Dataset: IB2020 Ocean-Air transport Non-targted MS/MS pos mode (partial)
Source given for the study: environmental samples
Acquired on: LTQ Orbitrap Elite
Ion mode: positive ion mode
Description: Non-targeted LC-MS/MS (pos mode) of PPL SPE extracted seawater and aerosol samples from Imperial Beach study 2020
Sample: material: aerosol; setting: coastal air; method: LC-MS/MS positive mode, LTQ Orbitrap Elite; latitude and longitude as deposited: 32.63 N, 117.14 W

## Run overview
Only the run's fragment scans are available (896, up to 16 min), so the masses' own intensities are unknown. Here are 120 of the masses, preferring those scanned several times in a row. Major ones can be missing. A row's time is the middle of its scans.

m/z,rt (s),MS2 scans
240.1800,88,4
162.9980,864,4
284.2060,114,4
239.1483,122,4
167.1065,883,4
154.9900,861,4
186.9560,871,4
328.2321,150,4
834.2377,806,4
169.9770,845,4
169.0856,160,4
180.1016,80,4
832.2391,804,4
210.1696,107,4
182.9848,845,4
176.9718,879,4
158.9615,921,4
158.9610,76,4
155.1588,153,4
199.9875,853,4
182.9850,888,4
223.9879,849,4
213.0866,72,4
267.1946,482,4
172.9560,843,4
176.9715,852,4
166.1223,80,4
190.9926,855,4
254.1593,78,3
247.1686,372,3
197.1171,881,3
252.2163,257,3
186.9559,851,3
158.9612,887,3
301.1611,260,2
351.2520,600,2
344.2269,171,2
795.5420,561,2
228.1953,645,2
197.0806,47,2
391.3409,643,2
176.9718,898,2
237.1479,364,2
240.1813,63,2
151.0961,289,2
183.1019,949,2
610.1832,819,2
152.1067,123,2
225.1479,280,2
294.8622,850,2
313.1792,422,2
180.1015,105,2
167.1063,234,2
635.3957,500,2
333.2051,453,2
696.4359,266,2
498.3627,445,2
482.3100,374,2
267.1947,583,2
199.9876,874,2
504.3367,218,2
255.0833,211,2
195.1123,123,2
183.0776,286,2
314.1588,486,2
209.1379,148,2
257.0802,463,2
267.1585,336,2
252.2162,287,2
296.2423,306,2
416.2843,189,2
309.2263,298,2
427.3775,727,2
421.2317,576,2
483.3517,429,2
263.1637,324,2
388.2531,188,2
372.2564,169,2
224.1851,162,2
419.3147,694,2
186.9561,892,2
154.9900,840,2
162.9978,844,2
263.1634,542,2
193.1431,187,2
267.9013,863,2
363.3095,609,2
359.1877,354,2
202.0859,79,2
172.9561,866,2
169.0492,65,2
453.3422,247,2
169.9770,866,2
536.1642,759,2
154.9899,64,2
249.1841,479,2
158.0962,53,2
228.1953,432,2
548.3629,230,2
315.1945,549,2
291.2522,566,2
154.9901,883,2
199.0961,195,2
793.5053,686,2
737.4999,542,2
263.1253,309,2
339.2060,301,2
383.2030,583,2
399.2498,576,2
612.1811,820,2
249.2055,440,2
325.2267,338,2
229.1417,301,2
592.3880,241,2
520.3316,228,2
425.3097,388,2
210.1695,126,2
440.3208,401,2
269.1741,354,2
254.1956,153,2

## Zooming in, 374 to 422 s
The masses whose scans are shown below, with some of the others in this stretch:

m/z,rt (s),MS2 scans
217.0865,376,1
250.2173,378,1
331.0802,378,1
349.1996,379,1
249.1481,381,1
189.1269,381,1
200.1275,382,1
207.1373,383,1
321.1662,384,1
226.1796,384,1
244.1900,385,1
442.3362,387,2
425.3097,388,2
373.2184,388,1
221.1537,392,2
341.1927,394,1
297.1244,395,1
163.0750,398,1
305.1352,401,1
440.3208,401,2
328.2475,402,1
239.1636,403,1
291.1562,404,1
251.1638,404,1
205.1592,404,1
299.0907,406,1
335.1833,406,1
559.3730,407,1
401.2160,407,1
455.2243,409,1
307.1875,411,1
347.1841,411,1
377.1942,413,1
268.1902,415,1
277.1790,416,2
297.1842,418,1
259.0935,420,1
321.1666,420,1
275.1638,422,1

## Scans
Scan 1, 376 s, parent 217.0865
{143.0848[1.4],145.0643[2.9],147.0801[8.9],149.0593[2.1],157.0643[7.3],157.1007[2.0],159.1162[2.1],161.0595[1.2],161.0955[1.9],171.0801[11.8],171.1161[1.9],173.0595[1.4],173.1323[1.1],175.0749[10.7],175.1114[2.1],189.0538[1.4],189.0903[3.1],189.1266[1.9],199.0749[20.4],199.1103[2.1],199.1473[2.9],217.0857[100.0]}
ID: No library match. No confident formula. Precursor loses H2O to 199.0749, C2H2O to 175.0749, CH2O2 to 171.0801, C2H4O2 to 157.0643. Low-mass fragments fit 157.1007 C12H13+, 143.0848 C11H11+.

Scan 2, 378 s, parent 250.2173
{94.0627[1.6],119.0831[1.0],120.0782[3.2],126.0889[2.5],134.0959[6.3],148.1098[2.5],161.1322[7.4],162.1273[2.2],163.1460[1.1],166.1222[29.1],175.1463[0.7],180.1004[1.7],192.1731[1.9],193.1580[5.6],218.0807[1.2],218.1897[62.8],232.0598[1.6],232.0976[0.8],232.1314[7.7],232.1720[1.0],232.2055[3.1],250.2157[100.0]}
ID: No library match. No confident formula. Low-mass fragments fit 166.1222 C10H16NO+, 161.1322 C12H17+, 134.0959 C9H12N+.

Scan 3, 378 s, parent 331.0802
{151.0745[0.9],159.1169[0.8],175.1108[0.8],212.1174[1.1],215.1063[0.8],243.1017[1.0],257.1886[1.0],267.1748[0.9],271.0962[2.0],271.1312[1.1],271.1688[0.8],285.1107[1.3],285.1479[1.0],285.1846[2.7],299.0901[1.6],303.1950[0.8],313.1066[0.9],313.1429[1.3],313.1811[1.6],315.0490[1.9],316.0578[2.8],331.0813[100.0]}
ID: Tentative composition C17H15O7+.

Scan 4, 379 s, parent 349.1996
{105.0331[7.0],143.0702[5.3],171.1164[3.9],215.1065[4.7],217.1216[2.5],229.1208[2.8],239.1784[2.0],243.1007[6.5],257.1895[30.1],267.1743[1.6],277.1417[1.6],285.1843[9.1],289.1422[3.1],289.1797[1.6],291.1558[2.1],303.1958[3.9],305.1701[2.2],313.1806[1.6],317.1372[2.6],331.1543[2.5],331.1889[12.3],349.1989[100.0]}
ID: Ion C20H29O5+, likely [M+H]+ of C20H28O5; structure open.
Fragment ions:
  105.0331 C7H5O+
  143.0702 C7H11O3+
  171.1164 C13H15+ loss of C7H14O5
  215.1065 C14H15O2+ loss of C6H14O3
  217.1216 C14H17O2+ loss of C6H12O3
  229.1208 C15H17O2+ loss of C5H12O3
  239.1784 C18H23+ loss of C2H6O5
  257.1895 C18H25O+ loss of C2H4O4
  267.1743 C19H23O+
  277.1417 C16H21O4+ loss of C4H8O
  285.1843 C19H25O2+ loss of CH2O2 + H2O
  289.1422 C17H21O4+ loss of C3H8O
  289.1797 C18H25O3+ loss of C2H4O2
  331.1889 C20H27O4+ loss of H2O
  349.1989 precursor

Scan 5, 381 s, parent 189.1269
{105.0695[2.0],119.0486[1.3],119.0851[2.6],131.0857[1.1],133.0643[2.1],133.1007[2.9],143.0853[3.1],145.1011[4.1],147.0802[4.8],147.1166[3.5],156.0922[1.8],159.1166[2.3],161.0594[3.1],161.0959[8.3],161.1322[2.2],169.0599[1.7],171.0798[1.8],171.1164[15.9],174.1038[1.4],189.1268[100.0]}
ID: Composition C13H17O+; not identified further.
Fragment ions:
  105.0695 C8H9+ loss of C5H8O
  119.0486 C8H7O+ loss of C5H10
  119.0851 C9H11+ loss of C4H6O
  131.0857 C10H11+ loss of C3H6O
  133.0643 C9H9O+ loss of C4H8
  133.1007 C10H13+ loss of C3H4O
  143.0853 C11H11+ loss of C2H6O
  145.1011 C11H13+ loss of C2H4O
  147.0802 C10H11O+ loss of C3H6
  147.1166 C11H15+ loss of C2H2O
  156.0922 C12H12+•
  159.1166 C12H15+ loss of CH2O
  161.0959 C11H13O+ loss of C2H4
  161.1322 C12H17+ loss of CO
  171.1164 C13H15+ loss of H2O
  189.1268 precursor

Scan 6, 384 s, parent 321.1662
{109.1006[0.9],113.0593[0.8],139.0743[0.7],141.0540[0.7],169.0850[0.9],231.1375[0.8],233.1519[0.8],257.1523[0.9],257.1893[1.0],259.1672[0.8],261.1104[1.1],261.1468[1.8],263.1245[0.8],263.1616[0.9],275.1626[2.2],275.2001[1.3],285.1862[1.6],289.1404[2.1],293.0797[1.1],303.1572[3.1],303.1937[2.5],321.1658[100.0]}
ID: Ion C16H26NaO5+, likely [M+Na]+ of C16H26O5; structure open.
Fragment ions:
  109.1006 C8H13+
  113.0593 C6H9O2+
  139.0743 C8H11O2+ loss of C8H15NaO3
  141.0540 C7H9O3+ loss of C9H17NaO2
  169.0850 C9H13O3+ loss of C7H13NaO2
  231.1375 C15H19O2+
  233.1519 C15H21O2+
  261.1468 C16H21O3+
  263.1245 C13H20NaO4+ loss of C3H6O
  263.1616 C14H24NaO3+ loss of C2H2O2
  289.1404 C15H22NaO4+ loss of CH4O
  321.1658 precursor

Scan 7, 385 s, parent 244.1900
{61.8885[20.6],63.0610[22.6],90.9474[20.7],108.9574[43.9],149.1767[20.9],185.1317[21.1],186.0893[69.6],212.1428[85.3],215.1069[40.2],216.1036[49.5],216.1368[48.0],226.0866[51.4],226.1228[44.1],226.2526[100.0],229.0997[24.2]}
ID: Tentative composition C13H26NO3+. This scan alone may not settle the call.

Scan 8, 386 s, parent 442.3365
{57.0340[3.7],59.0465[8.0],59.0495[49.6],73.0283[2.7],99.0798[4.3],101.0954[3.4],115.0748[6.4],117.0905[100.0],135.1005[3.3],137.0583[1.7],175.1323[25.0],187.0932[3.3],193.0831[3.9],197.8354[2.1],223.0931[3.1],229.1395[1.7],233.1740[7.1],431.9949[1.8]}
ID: [M+NH4]+ of C21H44O8; best candidate, uncertain: PPG (7), CC(O)COC(C)COC(C)COC(C)COC(C)COC(C)COC(C)CO. Class: Organooxygen compounds.
Possible structures for C21H44O8 [M+NH4]+ (probability):
  PPG (7), CC(O)COC(C)COC(C)COC(C)COC(C)COC(C)COC(C)CO 0.50
  CC(O)COCC(C)OCC(C)OCC(C)OCC(C)OCC(C)OCC(C)O 0.06
  other 0.44
Fragment ions:
  59.0495 C3H7O+
  99.0798 C6H11O+
  115.0748 C6H11O2+
  117.0905 C6H13O2+
  175.1323 C9H19O3+
  233.1740 C12H25O4+

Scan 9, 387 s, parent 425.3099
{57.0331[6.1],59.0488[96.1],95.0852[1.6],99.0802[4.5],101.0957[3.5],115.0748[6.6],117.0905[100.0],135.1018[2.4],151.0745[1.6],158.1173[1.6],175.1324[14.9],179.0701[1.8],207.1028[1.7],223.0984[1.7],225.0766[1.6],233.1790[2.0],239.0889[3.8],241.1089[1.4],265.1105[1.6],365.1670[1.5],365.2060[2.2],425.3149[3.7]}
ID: Comes out with scan 8, and the two masses fit one molecule, C21H44O8, as [M+NH4]+ there and [M+H]+ here. Level 3: C21H44O8 | [M+H]+ | PPG (7) or isomer | CC(O)COC(C)COC(C)COC(C)COC(C)COC(C)COC(C)CO.
Fragment ions:
  57.0331 C3H5O+
  59.0488 C3H7O+
  99.0802 C6H11O+
  115.0748 C6H11O2+
  117.0905 C6H13O2+
  175.1324 C9H19O3+

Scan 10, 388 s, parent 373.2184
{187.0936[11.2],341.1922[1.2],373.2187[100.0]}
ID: Tentative composition C17H34NaO7+.
Fragment ions:
  187.0936 C7H16NaO4+ loss of C10H18O3
  341.1922 C16H30NaO6+ loss of CH4O
  373.2187 precursor

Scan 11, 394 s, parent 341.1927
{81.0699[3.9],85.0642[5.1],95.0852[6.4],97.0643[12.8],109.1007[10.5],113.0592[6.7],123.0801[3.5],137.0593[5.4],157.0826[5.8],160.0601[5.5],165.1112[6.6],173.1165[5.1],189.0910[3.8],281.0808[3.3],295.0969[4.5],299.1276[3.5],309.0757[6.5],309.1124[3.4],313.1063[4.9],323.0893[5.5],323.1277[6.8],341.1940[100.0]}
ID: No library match. No confident formula. Low-mass fragments fit 173.1165 C9H17O3+, 137.0593 C8H9O2+, 123.0801 C8H11O+, 113.0592 C6H9O2+, 109.1007 C8H13+, 97.0643 C6H9O+, 95.0852 C7H11+, 85.0642 C5H9O+, 81.0699 C6H9+.

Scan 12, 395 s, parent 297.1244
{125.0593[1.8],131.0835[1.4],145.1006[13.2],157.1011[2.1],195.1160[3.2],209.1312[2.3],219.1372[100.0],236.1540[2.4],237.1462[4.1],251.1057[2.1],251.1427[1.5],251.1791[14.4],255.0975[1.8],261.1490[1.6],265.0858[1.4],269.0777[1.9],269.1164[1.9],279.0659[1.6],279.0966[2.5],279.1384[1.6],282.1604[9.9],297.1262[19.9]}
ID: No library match. Tentative formulas, best first: C16H22ClO3+, score 0.18. Low-mass fragments fit 145.1006 C11H13+.

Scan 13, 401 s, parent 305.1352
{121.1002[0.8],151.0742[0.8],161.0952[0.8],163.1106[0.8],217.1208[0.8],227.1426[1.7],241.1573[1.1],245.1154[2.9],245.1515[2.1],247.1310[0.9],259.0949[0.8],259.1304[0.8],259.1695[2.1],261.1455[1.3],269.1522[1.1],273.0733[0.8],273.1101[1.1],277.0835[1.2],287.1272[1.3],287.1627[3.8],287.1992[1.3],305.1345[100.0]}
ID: Ion C15H22NaO5+, likely [M+Na]+ of C15H22O5; structure open.

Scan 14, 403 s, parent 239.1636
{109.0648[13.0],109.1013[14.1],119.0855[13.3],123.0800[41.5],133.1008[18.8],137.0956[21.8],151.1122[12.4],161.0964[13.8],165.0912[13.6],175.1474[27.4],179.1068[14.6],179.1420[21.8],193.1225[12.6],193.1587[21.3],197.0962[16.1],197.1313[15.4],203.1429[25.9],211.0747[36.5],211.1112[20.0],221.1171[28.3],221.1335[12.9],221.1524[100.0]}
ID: Ion C14H23O3+, likely [M+H]+ of C14H22O3; structure open.
Fragment ions:
  109.0648 C7H9O+ loss of C7H14O2
  109.1013 C8H13+ loss of C6H10O3
  119.0855 C9H11+ loss of C5H12O3
  123.0800 C8H11O+ loss of C6H12O2
  133.1008 C10H13+ loss of C4H10O3
  137.0956 C9H13O+ loss of C5H10O2
  151.1122 C10H15O+ loss of C4H8O2
  161.0964 C11H13O+
  165.0912 C10H13O2+ loss of C4H10O
  175.1474 C13H19+ loss of CH2O2 + H2O
  179.1068 C11H15O2+ loss of C3H8O
  179.1420 C12H19O+ loss of C2H4O2
  193.1225 C12H17O2+ loss of C2H6O
  193.1587 C13H21O+ loss of CH2O2
  203.1429 C14H19O+ loss of 2 H2O
  221.1524 C14H21O2+ loss of H2O

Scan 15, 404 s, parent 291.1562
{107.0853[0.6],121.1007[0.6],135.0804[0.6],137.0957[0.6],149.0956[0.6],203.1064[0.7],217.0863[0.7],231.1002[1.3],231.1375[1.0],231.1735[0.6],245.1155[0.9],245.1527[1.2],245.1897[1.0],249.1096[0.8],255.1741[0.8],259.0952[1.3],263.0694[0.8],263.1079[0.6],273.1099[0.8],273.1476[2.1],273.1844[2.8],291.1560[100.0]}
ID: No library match. No confident formula. Precursor loses C3H6 to 249.1096. Low-mass fragments fit 149.0956 C10H13O+, 137.0957 C9H13O+, 135.0804 C9H11O+, 121.1007 C9H13+, 107.0853 C8H11+.

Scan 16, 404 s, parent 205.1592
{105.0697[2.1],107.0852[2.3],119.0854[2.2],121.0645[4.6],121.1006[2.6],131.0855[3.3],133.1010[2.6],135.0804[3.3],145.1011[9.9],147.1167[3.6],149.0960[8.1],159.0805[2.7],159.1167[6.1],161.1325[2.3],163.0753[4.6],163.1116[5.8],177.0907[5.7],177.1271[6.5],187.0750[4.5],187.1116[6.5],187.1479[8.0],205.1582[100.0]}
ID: Composition C14H21O+; not identified further.
Fragment ions:
  105.0697 C8H9+ loss of C6H12O
  107.0852 C8H11+ loss of C6H10O
  119.0854 C9H11+ loss of C5H10O
  121.0645 C8H9O+ loss of C6H12
  121.1006 C9H13+ loss of C5H8O
  131.0855 C10H11+ loss of C4H10O
  133.1010 C10H13+ loss of C4H8O
  135.0804 C9H11O+ loss of C5H10
  145.1011 C11H13+ loss of C3H8O
  147.1167 C11H15+ loss of C3H6O
  149.0960 C10H13O+ loss of C4H8
  159.1167 C12H15+ loss of C2H6O
  161.1325 C12H17+ loss of C2H4O
  163.1116 C11H15O+ loss of C3H6
  177.1271 C12H17O+ loss of C2H4
  187.1479 C14H19+ loss of H2O
  205.1582 precursor

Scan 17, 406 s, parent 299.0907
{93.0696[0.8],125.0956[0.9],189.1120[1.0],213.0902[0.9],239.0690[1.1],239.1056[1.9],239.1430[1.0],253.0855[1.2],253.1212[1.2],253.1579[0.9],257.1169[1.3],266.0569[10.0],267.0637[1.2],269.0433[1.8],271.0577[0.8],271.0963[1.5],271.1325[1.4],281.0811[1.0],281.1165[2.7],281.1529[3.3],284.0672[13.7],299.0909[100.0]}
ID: Ion C17H15O5+, likely [M+H]+ of C17H14O5; structure open.
Fragment ions:
  93.0696 C7H9+
  213.0902 C14H13O2+ loss of C3H2O3
  239.0690 C15H11O3+ loss of C2H4O2
  253.0855 C16H13O3+ loss of CH2O2
  266.0569 C16H10O4+•
  267.0637 C16H11O4+ loss of CH4O
  269.0433 C15H9O5+ loss of C2H6
  271.0963 C16H15O4+ loss of CO
  284.0672 C16H12O5+•
  299.0909 precursor

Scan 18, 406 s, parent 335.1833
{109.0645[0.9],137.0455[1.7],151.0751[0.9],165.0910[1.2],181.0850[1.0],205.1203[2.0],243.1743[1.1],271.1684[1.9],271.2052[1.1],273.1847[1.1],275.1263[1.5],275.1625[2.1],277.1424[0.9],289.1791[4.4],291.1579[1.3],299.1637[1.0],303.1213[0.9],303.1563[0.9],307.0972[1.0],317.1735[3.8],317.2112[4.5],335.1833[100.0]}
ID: Ion C19H27O5+, likely [M+H]+ of C19H26O5; structure open. This scan alone may not settle the call.
Fragment ions:
  109.0645 C7H9O+
  151.0751 C9H11O2+ loss of C10H16O3
  165.0910 C10H13O2+ loss of C9H14O3
  181.0850 C10H13O3+ loss of C9H14O2
  243.1743 C17H23O+ loss of C2H4O4
  271.1684 C18H23O2+ loss of CH2O2 + H2O
  273.1847 C18H25O2+ loss of CH2O3
  275.1263 C16H19O4+ loss of C3H8O
  275.1625 C17H23O3+ loss of C2H4O2
  277.1424 C16H21O4+ loss of C3H6O
  289.1791 C18H25O3+ loss of CH2O2
  291.1579 C17H23O4+ loss of C2H4O
  299.1637 C19H23O3+ loss of 2 H2O
  317.1735 C19H25O4+ loss of H2O
  335.1833 precursor

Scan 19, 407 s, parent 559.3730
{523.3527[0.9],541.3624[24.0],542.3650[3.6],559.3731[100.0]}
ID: Tentative composition C32H51N2O6+.
Possible structures for C32H50N2O6 [M+H]+ (probability):
  CC1CC(C)CC(C)C(O)C(C#N)=CC=CCC(C2CCCC2C(=O)N2CCOCC2)OC(=O)CC(O)C(C)C1 0.12
  CC1(C)CC(C(CC(=O)O)NC(=O)CON=C2C=C3CCC4C(CCC5(C)C4CCC5(C)O)C3(C)CC2)CCO1 0.04
  other 0.84
Fragment ions:
  541.3624 C32H49N2O5+ loss of H2O
  559.3731 precursor

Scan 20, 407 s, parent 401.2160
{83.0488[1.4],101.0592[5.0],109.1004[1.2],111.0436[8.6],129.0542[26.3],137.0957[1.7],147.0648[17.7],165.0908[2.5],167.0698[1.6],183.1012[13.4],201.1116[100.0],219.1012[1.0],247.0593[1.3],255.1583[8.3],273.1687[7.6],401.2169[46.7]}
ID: Composition C20H33O8+; not identified further.
Fragment ions:
  101.0592 C5H9O2+
  111.0436 C6H7O2+
  129.0542 C6H9O3+
  147.0648 C6H11O4+
  183.1012 C10H15O3+
  201.1116 C10H17O4+
  255.1583 C14H23O4+ loss of C6H10O4
  273.1687 C14H25O5+ loss of C6H8O3
  401.2169 precursor

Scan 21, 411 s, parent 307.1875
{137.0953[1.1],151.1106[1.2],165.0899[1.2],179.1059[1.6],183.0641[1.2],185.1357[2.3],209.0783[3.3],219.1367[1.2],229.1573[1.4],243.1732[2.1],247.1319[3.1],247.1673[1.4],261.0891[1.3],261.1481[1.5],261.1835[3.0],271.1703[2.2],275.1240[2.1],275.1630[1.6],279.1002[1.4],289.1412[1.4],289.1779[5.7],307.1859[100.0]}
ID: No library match. No confident formula. Precursor loses H2O to 289.1779, C2H4O2 to 247.1673. Low-mass fragments fit 137.0953 C9H13O+.

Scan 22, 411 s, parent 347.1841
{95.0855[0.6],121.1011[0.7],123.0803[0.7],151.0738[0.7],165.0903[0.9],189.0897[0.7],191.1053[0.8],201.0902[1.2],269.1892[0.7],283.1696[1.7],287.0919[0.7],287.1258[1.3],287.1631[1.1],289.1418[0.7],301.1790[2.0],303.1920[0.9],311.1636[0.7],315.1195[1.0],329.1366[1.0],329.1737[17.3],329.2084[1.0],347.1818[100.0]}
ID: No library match. Tentative formulas, best first: C20H27O5+, score 0.95. The first would be C20H26O5 as [M+H]+. If C20H27O5+: fragments: 329.1737 C20H25O4+, 311.1636 C20H23O3+, 301.1790 C19H25O3+, 287.1631 C18H23O3+, 269.1892 C19H25O+, 201.0902 C13H13O2+, 191.1053 C12H15O2+, 189.0897 C12H13O2+, 165.0903 C10H13O2+, 123.0803 C8H11O+. Precursor loses H2O to 329.1737, CH2O2 to 301.1790.

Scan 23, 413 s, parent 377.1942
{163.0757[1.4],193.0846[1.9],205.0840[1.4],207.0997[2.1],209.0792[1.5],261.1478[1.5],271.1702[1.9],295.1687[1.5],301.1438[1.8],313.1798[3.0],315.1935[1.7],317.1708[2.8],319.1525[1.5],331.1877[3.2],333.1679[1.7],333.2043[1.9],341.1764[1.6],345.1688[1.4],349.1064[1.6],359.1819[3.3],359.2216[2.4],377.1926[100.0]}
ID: Tentative composition C21H29O6+.

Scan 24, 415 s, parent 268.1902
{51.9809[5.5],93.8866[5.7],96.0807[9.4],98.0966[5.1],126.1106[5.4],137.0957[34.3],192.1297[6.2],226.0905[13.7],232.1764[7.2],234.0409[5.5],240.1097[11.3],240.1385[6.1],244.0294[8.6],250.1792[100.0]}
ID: Tentative composition C15H26NO3+. This ion alone may not settle the call.
Fragment ions:
  137.0957 C9H13O+ loss of C6H13NO2
  250.1792 C15H24NO2+ loss of H2O

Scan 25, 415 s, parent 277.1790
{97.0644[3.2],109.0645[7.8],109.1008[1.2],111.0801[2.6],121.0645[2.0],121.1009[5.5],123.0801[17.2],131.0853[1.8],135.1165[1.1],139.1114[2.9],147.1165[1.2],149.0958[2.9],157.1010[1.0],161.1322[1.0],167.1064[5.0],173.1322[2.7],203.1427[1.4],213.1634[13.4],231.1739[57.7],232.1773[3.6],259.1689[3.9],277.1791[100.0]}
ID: [M+H]+ of C17H24O3; best candidate, uncertain: 13-Keto-8(14)-Podocarpen-18-oic acid, CC1(C(=O)O)CCCC2(C)C3CCC(=O)C=C3CCC12.
Possible structures for C17H24O3 [M+H]+ (probability):
  13-Keto-8(14)-Podocarpen-18-oic acid, CC1(C(=O)O)CCCC2(C)C3CCC(=O)C=C3CCC12 0.60
  CC1(C(=O)O)CCC2C(CCC3=CC(=O)CCC32C)C1 0.04
  CC(C)=C1CC(C)(C(=O)O)C23CCCC12CC(=O)CC3 0.03
  other 0.33
Fragment ions:
  97.0644 C6H9O+ loss of C11H16O2
  109.0645 C7H9O+ loss of C10H16O2
  111.0801 C7H11O+ loss of C10H14O2
  121.1009 C9H13+ loss of C8H12O3
  123.0801 C8H11O+ loss of C9H14O2
  139.1114 C9H15O+ loss of C8H10O2
  149.0958 C10H13O+ loss of C7H12O2
  167.1064 C10H15O2+ loss of C7H10O
  173.1322 C13H17+ loss of C4H8O3
  213.1634 C16H21+ loss of CH2O2 + H2O
  231.1739 C16H23O+ loss of CH2O2
  259.1689 C17H23O2+ loss of H2O
  277.1791 precursor

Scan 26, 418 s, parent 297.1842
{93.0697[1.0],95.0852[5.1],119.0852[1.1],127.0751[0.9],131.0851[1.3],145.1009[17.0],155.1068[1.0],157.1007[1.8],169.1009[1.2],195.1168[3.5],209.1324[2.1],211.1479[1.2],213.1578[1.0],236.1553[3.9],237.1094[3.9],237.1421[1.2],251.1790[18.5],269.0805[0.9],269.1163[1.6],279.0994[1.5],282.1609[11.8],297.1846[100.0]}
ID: Composition C20H25O2+; not identified further.
Fragment ions:
  93.0697 C7H9+
  95.0852 C7H11+
  119.0852 C9H11+ loss of C11H14O2
  127.0751 C7H11O2+ loss of C13H14
  131.0851 C10H11+ loss of C10H14O2
  145.1009 C11H13+ loss of C9H12O2
  155.1068 C9H15O2+ loss of C11H10
  157.1007 C12H13+ loss of C8H12O2
  169.1009 C13H13+ loss of C7H12O2
  195.1168 C15H15+ loss of C5H10O2
  209.1324 C16H17+ loss of C4H8O2
  211.1479 C16H19+ loss of C4H6O2
  236.1553 C18H20+•
  251.1790 C19H23+ loss of CH2O2
  282.1609 C19H22O2+•
  297.1846 precursor

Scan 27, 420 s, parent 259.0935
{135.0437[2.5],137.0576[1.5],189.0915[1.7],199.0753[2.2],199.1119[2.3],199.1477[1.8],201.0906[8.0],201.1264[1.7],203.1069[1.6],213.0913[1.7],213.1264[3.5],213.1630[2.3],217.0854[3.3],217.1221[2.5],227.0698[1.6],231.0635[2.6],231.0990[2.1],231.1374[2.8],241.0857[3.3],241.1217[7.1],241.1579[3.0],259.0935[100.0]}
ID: Tentative composition C13H16NaO4+.

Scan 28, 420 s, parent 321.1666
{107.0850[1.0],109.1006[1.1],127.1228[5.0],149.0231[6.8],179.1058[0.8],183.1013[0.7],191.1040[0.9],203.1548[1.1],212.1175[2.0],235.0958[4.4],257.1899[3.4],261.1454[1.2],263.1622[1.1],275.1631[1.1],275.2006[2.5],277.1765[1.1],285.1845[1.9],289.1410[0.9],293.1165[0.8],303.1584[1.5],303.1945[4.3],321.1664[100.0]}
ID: Tentative composition C16H26NaO5+. This scan alone may not settle the call.

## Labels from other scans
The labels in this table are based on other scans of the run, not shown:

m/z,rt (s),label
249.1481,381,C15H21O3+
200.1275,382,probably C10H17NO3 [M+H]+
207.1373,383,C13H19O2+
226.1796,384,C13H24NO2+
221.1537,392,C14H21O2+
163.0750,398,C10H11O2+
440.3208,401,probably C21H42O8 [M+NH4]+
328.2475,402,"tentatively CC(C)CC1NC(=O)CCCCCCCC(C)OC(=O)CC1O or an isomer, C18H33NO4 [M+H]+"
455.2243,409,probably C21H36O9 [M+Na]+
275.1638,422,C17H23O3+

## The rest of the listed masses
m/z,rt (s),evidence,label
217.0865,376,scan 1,unknown
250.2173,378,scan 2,unknown
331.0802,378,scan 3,tentatively C17H15O7+
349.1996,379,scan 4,probably C20H28O5 [M+H]+
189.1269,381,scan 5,C13H17O+
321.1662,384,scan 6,probably C16H26O5 [M+Na]+
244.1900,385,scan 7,tentatively C13H26NO3+
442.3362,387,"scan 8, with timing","probably [M+NH4]+ of the molecule that gives 425.3097 (tentatively PPG (7) or an isomer), usually a lab contaminant"
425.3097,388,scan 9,"tentatively PPG (7) or an isomer, C21H44O8 [M+H]+, usually a lab contaminant"
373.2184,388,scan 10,tentatively C17H34NaO7+
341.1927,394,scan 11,unknown
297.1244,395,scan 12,unknown
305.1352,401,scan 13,probably C15H22O5 [M+Na]+
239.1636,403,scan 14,probably C14H22O3 [M+H]+
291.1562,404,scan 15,unknown
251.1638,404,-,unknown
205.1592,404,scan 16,C14H21O+
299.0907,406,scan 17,probably C17H14O5 [M+H]+
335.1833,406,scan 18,probably C19H26O5 [M+H]+
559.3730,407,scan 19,tentatively C32H51N2O6+
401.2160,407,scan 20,C20H33O8+
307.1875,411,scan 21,unknown
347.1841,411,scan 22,unknown
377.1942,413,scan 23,tentatively C21H29O6+
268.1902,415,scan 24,tentatively C15H26NO3+
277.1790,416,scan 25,"tentatively 13-Keto-8(14)-Podocarpen-18-oic acid, C17H24O3 [M+H]+"
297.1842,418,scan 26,C20H25O2+
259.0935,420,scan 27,tentatively C13H16NaO4+
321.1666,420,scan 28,tentatively C16H26NaO5+

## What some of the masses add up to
- At 388 s, 2 masses probably come from one molecule, tentatively PPG (7) or an isomer (C21H44O8), usually a lab contaminant: 425.3097 [M+H]+ and 442.3362 [M+NH4]+.